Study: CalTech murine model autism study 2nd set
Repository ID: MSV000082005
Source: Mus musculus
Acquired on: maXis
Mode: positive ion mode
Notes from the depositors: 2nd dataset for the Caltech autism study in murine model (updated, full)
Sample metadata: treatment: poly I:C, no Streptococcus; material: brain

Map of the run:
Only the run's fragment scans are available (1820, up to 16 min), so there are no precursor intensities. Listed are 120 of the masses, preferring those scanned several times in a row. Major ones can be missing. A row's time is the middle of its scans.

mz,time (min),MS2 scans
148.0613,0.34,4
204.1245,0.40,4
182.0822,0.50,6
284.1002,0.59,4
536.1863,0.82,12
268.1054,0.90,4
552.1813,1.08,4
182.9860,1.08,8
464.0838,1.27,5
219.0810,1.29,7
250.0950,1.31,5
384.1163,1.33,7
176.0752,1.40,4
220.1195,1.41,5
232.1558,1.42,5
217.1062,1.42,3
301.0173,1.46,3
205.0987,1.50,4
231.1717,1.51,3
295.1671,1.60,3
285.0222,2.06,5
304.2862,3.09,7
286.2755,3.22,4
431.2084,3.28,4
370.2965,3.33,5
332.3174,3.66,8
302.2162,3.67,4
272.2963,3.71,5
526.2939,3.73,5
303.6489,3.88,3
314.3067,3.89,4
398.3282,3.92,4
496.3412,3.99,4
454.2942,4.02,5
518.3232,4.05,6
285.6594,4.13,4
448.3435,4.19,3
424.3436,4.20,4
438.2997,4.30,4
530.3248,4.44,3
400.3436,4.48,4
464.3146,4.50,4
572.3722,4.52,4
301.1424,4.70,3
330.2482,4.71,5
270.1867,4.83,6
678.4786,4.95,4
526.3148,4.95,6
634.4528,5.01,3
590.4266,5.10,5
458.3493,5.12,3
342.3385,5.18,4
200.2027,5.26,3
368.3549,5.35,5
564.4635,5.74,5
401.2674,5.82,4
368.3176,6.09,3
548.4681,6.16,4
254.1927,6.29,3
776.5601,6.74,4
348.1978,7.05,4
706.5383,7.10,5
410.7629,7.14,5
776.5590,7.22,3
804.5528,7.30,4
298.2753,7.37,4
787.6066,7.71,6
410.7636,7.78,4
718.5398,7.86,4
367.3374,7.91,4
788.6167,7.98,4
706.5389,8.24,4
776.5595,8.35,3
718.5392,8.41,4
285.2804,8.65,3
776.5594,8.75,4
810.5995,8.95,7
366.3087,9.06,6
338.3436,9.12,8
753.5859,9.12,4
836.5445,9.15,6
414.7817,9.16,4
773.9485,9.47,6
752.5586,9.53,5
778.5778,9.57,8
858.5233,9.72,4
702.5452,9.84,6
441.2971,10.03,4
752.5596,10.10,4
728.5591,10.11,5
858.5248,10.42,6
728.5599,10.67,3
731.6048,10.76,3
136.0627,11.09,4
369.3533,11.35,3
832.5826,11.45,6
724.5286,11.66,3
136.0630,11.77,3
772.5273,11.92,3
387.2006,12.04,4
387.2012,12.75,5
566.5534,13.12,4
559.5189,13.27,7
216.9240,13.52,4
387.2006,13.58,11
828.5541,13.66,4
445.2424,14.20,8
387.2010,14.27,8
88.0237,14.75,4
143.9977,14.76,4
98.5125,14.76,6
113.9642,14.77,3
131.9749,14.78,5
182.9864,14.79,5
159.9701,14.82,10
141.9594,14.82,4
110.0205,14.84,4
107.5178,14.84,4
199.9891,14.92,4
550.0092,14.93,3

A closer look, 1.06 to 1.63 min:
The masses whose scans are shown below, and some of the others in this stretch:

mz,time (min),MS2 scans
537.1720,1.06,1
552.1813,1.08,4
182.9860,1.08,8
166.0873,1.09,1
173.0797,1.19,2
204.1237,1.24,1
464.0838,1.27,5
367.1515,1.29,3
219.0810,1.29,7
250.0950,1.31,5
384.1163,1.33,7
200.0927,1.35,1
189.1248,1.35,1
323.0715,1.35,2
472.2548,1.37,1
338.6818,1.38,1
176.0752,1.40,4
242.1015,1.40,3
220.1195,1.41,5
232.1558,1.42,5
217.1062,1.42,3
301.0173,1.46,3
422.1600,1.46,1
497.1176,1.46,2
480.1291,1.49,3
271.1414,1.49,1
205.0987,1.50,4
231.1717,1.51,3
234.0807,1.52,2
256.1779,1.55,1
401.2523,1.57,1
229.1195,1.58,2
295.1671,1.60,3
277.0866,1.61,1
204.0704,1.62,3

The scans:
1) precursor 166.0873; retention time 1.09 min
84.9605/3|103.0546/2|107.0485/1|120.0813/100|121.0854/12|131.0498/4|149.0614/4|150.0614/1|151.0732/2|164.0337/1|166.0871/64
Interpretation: Phenylalanine, C9H11NO2, [M+H]+, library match (level 2). SMILES NC(Cc1ccccc1)C(=O)O. Class: Organic acids and derivatives / Carboxylic acids and derivatives.
Peak assignments:
  103.0546 = C8H7+
  107.0485 = C7H7O+
  120.0813 = C8H10N+
  131.0498 = C9H7O+
  149.0614 = C9H9O2+
  166.0871 = C9H12NO2+ (precursor)

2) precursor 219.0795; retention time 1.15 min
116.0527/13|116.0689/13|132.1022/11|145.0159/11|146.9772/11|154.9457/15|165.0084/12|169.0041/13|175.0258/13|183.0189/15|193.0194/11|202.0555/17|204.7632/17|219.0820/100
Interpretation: Tentative composition C8H15N2O3S+. A better scan would help confirm this.

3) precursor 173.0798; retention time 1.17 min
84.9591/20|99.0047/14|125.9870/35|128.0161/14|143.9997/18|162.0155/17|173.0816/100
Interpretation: Tentative composition C8H13O4+. Possibly formed in the source. Much of the strong signal is not assigned to this ion.

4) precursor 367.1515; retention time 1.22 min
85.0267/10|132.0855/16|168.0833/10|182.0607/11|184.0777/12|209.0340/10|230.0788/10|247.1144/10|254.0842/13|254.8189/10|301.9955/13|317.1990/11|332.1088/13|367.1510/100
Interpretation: Ion formula C17H23N2O7+; adduct and structure open. A better scan would help confirm this.

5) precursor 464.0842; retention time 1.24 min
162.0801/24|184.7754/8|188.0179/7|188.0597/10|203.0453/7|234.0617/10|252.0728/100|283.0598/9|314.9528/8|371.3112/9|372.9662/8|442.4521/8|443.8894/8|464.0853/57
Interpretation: [M+H]+ of C14H18N5O11P, probably N(6)-(1,2-dicarboxyethyl)-AMP, O=C(O)CC(Nc1ncnc2c1ncn2C1OC(COP(=O)(O)O)C(O)C1O)C(=O)O. (p = 0.79). Class: Purine nucleotides.
Chance of each structure for C14H18N5O11P [M+H]+:
  N(6)-(1,2-dicarboxyethyl)-AMP, O=C(O)CC(Nc1ncnc2c1ncn2C1OC(COP(=O)(O)O)C(O)C1O)C(=O)O: 0.79
  something else: 0.21
Peak assignments:
  203.0453 = C10H7N2O3+
  464.0853 = C14H19N5O11P+ (precursor)

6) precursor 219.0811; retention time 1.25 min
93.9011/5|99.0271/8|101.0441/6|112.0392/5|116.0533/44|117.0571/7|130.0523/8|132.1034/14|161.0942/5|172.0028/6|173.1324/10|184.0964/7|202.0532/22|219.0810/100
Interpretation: Likely formula C8H14N2O3S ([M+H]+, ion C8H15N2O3S+). A better scan would help confirm this. (p = 0.75).
Chance of each structure for C8H14N2O3S [M+H]+:
  CC1(C)NC(C(=O)NCC(=O)O)CS1 (in silico): 0.08
  C=CCSCC(N)C(=O)NCC(=O)O (in silico): 0.03
  something else: 0.89
Peak assignments:
  99.0271 = C5H7S+
  112.0392 = C5H6NO2+
  116.0533 = C5H10NS+
  130.0523 = C8H6N2+•
  132.1034 = C6H14NO2+
  202.0532 = C8H12NO3S+
  219.0810 = C8H15N2O3S+ (precursor)

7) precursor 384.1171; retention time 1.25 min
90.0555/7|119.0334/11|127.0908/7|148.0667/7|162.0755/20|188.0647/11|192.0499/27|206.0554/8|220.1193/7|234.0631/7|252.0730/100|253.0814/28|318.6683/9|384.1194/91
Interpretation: [M+H]+ of C14H17N5O8; best candidate, uncertain: S-N6-succinyladenosine, O=C(O)CC(Nc1ncnc2c1ncn2C1OC(CO)C(O)C1O)C(=O)O. (p = 0.60). Class: Purine nucleosides.
Chance of each structure for C14H17N5O8 [M+H]+:
  S-N6-succinyladenosine, O=C(O)CC(Nc1ncnc2c1ncn2C1OC(CO)C(O)C1O)C(=O)O: 0.60
  something else: 0.40
Peak assignments:
  90.0555 = C3H8NO2+
  119.0334 = C4H7O4+
  206.0554 = C9H8N3O3+
  384.1194 = C14H18N5O8+ (precursor)

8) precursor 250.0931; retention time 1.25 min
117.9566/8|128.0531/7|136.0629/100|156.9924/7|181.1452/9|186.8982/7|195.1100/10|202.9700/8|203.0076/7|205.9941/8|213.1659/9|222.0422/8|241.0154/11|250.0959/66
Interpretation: Likely formula C10H11N5O3 ([M+H]+, ion C10H12N5O3+). A better scan would help confirm this. (p = 0.75).
Chance of each structure for C10H11N5O3 [M+H]+:
  Nc1ncnc2c1ncn2C1OC(CO)C=C1O: 0.08
  Nc1ncnc2c1ncn2C1C=C(O)C(CO)O1 (in silico): 0.05
  Nc1ncnc2c1ncn2C1OC(CO)C2OC21: 0.03
  something else: 0.84
Peak assignments:
  136.0629 = C5H6N5+
  250.0959 = C10H12N5O3+ (precursor)

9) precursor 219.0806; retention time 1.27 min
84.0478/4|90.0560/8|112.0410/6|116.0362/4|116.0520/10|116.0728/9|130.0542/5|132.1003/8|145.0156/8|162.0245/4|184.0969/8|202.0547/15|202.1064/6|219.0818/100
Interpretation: Tentative composition C8H15N2O3S+.

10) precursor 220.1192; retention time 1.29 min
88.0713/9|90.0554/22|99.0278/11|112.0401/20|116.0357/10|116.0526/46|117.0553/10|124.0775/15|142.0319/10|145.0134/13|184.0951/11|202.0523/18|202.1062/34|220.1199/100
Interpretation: Tentative composition C9H18NO5+.

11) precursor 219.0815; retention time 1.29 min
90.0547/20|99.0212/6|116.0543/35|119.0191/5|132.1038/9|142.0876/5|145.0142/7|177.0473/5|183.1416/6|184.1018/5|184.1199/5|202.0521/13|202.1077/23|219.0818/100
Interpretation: Tentative composition C8H15N2O3S+. This spectrum alone may not be enough to confirm it.

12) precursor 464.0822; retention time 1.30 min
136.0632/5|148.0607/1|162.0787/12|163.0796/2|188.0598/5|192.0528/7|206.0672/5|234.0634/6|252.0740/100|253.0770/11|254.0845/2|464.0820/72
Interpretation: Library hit: 2-[[9-[(2S,3S,4R,5R)-3,4-dihydroxy-5-(phosphonooxymethyl)oxolan-2-yl]purin-6-yl]amino]butanedioic acid; C14H18N5O11P; [M+H]+; C1(O)C(O)C(COP(=O)(O)O)OC1n1cnc2c(NC(CC(=O)O)C(=O)O)ncnc21. Regioisomers cannot be ruled out by MS2. (Nucleosides, nucleotides, and analogues / Purine nucleotides)

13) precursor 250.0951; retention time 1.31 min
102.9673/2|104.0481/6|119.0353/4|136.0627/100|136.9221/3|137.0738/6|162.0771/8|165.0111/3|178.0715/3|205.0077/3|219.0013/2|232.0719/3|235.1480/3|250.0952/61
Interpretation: Ion formula C10H12N5O3+; adduct and structure open. (p = 1.00).
Peak assignments:
  136.0627 = C5H6N5+
  162.0771 = C7H8N5+
  250.0952 = C10H12N5O3+ (precursor)

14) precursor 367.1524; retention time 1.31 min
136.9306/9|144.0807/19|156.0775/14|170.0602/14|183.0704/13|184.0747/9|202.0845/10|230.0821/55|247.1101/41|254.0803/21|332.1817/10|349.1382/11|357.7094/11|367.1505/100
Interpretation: Likely 1-beta-D-Glucopyranosyl-L-tryptophan, NC(Cc1cn(C2OC(CO)C(O)C(O)C2O)c2ccccc12)C(=O)O or a close isomer (C17H22N2O7, [M+H]+). A better scan would help confirm this. (p = 0.70).
Peak assignments:
  144.0807 = C10H10N+
  170.0602 = C11H8NO+
  230.0821 = C13H12NO3+
  247.1101 = C13H15N2O3+
  367.1505 = C17H23N2O7+ (precursor)

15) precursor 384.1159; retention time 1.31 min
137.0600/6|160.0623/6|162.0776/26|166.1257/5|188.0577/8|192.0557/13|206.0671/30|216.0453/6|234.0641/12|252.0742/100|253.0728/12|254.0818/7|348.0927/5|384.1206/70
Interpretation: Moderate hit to S-N6-succinyladenosine, OC(=O)CC(Nc1ncnc2c1ncn2C1OC(CO)C(O)C1O)C(=O)O; C14H17N5O8 as [M+H]+. The formula is firmer than the structure. (Nucleosides, nucleotides, and analogues > Purine nucleosides).
Peak assignments:
  234.0641 = C9H8N5O3+
  252.0742 = C9H10N5O4+
  384.1206 = C14H18N5O8+ (precursor)

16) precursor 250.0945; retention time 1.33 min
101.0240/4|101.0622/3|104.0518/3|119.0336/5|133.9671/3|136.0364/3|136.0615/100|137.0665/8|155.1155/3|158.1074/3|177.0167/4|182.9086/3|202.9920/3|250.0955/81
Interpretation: Likely formula C10H11N5O3 ([M+H]+, ion C10H12N5O3+). A better scan would help confirm this. (p = 0.75).
Chance of each structure for C10H11N5O3 [M+H]+:
  Nc1ncnc2c1ncn2C1OC(CO)C=C1O: 0.08
  Nc1ncnc2c1ncn2C1C=C(O)C(CO)O1 (in silico): 0.05
  Nc1ncnc2c1ncn2C1OC(CO)C2OC21: 0.03
  something else: 0.84
Peak assignments:
  101.0240 = C4H5O3+
  136.0615 = C5H6N5+
  250.0955 = C10H12N5O3+ (precursor)

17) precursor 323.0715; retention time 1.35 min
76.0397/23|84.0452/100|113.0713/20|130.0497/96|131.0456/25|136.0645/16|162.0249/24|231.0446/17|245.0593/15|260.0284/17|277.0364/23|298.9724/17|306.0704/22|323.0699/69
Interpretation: Low-mass fragments fit 113.0713 C5H9N2O+, 84.0452 C4H6NO+, 76.0397 C2H6NO2+. Often a marker: 84.0452 (glutamate or glutamine fragment); isomers are possible.

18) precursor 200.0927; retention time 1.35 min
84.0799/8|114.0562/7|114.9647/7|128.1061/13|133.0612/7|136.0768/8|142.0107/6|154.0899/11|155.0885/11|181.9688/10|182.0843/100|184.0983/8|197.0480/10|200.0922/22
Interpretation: Tentative composition C9H14NO4+. This spectrum alone may not be enough to confirm it.

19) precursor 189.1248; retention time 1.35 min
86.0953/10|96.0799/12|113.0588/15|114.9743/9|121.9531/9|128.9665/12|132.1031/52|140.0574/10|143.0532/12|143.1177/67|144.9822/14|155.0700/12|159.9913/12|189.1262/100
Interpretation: Low-mass fragments fit 132.1031 C6H14NO2+. Candidate ion formulas, none certain: C8H17N2O3+ 0.48. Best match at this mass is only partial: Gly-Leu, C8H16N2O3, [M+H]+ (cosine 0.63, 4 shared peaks).

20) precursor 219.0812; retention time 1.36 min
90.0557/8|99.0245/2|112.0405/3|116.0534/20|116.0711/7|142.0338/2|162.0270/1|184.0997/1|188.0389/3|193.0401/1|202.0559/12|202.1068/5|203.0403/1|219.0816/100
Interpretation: Tentative composition C8H15N2O3S+. This spectrum alone may not be enough to confirm it. (p = 0.73).
Peak assignments:
  90.0557 = C3H8NO2+
  112.0405 = C5H6NO2+
  116.0534 = C5H10NS+
  116.0711 = C5H10NO2+
  142.0338 = C6H8NOS+
  188.0389 = C7H10NO3S+
  219.0816 = C8H15N2O3S+ (precursor)

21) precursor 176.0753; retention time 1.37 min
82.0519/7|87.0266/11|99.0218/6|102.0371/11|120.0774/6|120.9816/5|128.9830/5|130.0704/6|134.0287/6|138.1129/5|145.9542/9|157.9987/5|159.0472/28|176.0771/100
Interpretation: Losses from the precursor: C3H6 to 134.0287, CH2O2 to 130.0704. Candidate ion formulas, none certain: C7H14NO2S+ 0.53. The first would be C7H13NO2S as [M+H]+. Assuming C7H14NO2S+: fragment formulas: 159.0472 C7H11O2S+, 134.0287 C4H8NO2S+, 102.0371 C4H8NS+, 87.0266 C4H7S+.

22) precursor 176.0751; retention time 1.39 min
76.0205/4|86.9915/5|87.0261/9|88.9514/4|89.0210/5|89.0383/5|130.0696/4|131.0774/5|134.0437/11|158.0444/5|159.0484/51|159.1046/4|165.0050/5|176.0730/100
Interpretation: Losses from the precursor: NH3 to 159.0484. Candidate ion formulas, none certain: C7H14NO2S+ 0.73. The first would be C7H13NO2S as [M+H]+. Assuming C7H14NO2S+: assigned ions: 159.0484 C7H11O2S+, 130.0696 C6H12NS+, 89.0383 C7H5+, 87.0261 C4H7S+, 86.9915 C3H3OS+.

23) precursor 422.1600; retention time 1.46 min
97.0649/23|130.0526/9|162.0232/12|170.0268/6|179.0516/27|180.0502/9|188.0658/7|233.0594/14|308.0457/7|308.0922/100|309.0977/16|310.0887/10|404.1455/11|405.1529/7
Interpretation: Candidate ion formulas, none certain: C16H28N3O8S+ 0.28.

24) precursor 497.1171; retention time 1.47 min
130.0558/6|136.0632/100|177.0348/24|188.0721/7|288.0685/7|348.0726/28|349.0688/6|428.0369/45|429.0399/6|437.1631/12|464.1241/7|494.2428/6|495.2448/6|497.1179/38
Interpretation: Tentative composition C18H22N6O9P+. A better scan would help confirm this. (p = 0.51).
Chance of each structure for C18H21N6O9P [M+H]+:
  2-Amino-3-hydroxy-4-methylbenzoyl-AMP, Cc1ccc(C(=O)OP(=O)(O)OCC2OC(n3cnc4c(N)ncnc43)C(O)C2O)c(N)c1O: 0.18
  Cc1ncc(COP(=O)(O)OC2C(CO)OC(n3cnc4c(N)ncnc43)C2O)c(C=O)c1O: 0.03
  something else: 0.79
Peak assignments:
  188.0721 = C11H10NO2+
  497.1179 = C18H22N6O9P+ (precursor)

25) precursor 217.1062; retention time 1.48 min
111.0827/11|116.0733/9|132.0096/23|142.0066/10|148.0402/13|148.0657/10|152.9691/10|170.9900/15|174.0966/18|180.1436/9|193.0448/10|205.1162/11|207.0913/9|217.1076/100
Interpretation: Not annotated.

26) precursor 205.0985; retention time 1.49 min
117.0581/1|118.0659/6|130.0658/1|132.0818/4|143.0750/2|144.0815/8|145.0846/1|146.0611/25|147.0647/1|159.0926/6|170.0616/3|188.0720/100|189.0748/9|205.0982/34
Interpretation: Level 2: Tryptophan | C11H12N2O2 | [M+H]+ | NC(Cc1c[nH]c2ccccc12)C(=O)O Could also be O=C(O)CNCc1c[nH]c2ccccc12. (Organoheterocyclic compounds / Indoles and derivatives).
Peak assignments:
  118.0659 = C8H8N+
  132.0818 = C9H10N+
  144.0815 = C10H10N+
  146.0611 = C9H8NO+
  159.0926 = C10H11N2+
  170.0616 = C11H8NO+
  188.0720 = C11H10NO2+
  205.0982 = C11H13N2O2+ (precursor)

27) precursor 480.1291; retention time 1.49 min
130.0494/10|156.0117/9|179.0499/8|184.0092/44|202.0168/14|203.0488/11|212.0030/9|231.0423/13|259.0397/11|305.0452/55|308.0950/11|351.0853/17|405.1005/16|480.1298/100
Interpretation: Likely formula C17H25N3O11S ([M+H]+, ion C17H26N3O11S+). (p = 0.93). Class: Carboxylic acids and derivatives.
Peak assignments:
  130.0494 = C5H8NO3+
  156.0117 = C6H6NO2S+
  184.0092 = C3H6NO8+
  202.0168 = C7H8NO4S+
  231.0423 = C11H7N2O4+
  305.0452 = C10H13N2O7S+
  405.1005 = C15H21N2O9S+
  480.1298 = C17H26N3O11S+ (precursor)

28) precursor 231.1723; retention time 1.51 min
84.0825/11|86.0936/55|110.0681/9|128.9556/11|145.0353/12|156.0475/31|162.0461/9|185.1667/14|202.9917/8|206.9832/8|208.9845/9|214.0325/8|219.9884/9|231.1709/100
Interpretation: Tentative composition C11H23N2O3+. A better scan would help confirm this.

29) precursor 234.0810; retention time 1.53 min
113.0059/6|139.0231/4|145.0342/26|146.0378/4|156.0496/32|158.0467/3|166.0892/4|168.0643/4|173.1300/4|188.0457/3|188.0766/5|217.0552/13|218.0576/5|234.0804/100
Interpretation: Tentative composition C9H16NO4S+. This spectrum alone may not be enough to confirm it. (p = 0.77).
Chance of each structure for C9H15NO4S [M+H]+:
  COC(=O)CCCC1NC(C(=O)O)CS1 (in silico): 0.08
  COC1COCCC12NC(C(=O)O)CS2: 0.05
  COC(=O)CCC1(C)NC(C(=O)O)CS1 (in silico): 0.03
  something else: 0.84
Peak assignments:
  113.0059 = C5H5OS+
  156.0496 = C7H10NOS+
  158.0467 = C6H8NO4+
  217.0552 = C9H13O4S+
  234.0804 = C9H16NO4S+ (precursor)

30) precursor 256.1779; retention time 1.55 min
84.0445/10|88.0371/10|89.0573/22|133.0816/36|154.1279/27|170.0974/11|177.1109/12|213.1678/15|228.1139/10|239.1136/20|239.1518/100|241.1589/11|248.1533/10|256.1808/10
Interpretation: Losses from the precursor: NH3 to 239.1518.

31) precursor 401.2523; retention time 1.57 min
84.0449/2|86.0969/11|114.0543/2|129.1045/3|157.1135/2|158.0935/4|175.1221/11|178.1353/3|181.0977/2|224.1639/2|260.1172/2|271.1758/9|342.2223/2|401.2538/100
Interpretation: Low-mass fragments fit 86.0969 C5H12N+, 84.0449 C4H6NO+. Often a marker: 86.0969 (leucine or isoleucine immonium), 84.0449 (glutamate or glutamine fragment); isomers are possible.

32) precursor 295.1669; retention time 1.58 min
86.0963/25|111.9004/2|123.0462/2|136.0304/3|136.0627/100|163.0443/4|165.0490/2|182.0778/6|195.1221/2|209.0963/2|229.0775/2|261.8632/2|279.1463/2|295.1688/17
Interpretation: Tentative composition C15H23N2O4+. A better scan would help confirm this. (p = 0.73).
Peak assignments:
  86.0963 = C5H12N+
  136.0627 = C7H8N2O+•
  295.1688 = C15H23N2O4+ (precursor)

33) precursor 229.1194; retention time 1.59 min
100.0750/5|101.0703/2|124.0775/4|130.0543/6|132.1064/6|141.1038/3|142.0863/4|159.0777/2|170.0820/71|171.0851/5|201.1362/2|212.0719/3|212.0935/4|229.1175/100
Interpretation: Ion formula C10H17N2O4+; adduct and structure open. (p = 0.94). Class: Carboxylic acids and derivatives.
Peak assignments:
  100.0750 = C5H10NO+
  141.1038 = C7H13N2O+
  142.0863 = C7H12NO2+
  170.0820 = C8H12NO3+
  212.0935 = C10H14NO4+
  229.1175 = C10H17N2O4+ (precursor)

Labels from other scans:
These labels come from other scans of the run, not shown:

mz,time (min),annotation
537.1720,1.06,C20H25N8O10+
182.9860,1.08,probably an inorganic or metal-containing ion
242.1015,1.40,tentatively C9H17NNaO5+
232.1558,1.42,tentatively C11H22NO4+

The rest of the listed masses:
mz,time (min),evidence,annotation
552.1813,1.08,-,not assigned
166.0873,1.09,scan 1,"putatively Phenylalanine, C9H11NO2 [M+H]+"
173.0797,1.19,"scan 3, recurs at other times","tentatively C8H13O4+ (the spectrum may be mixed) (perhaps background, or a peak's tail)"
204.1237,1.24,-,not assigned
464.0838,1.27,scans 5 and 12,"likely N(6)-(1,2-dicarboxyethyl)-AMP, C14H18N5O11P [M+H]+"
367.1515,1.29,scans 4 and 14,"likely 1-beta-D-Glucopyranosyl-L-tryptophan or an isomer, C17H22N2O7 [M+H]+"
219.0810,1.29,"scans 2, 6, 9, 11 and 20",probably C8H14N2O3S [M+H]+
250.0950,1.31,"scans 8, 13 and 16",probably C10H11N5O3 [M+H]+
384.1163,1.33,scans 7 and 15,"tentatively S-N6-succinyladenosine, C14H17N5O8 [M+H]+"
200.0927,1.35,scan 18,tentatively C9H14NO4+
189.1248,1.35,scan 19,not assigned
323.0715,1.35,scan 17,not assigned
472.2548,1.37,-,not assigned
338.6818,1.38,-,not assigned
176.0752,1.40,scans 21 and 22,not assigned
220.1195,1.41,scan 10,tentatively C9H18NO5+
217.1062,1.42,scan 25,not assigned
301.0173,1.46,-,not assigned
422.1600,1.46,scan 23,not assigned
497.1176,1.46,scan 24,tentatively C18H22N6O9P+
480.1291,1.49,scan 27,probably C17H25N3O11S [M+H]+
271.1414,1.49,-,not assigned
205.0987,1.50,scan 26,"putatively Tryptophan or an isomer, C11H12N2O2 [M+H]+"
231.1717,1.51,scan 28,tentatively C11H23N2O3+
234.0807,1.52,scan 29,tentatively C9H16NO4S+
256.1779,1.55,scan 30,not assigned
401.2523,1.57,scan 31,not assigned
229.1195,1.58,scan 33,C10H17N2O4+
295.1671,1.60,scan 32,tentatively C15H23N2O4+
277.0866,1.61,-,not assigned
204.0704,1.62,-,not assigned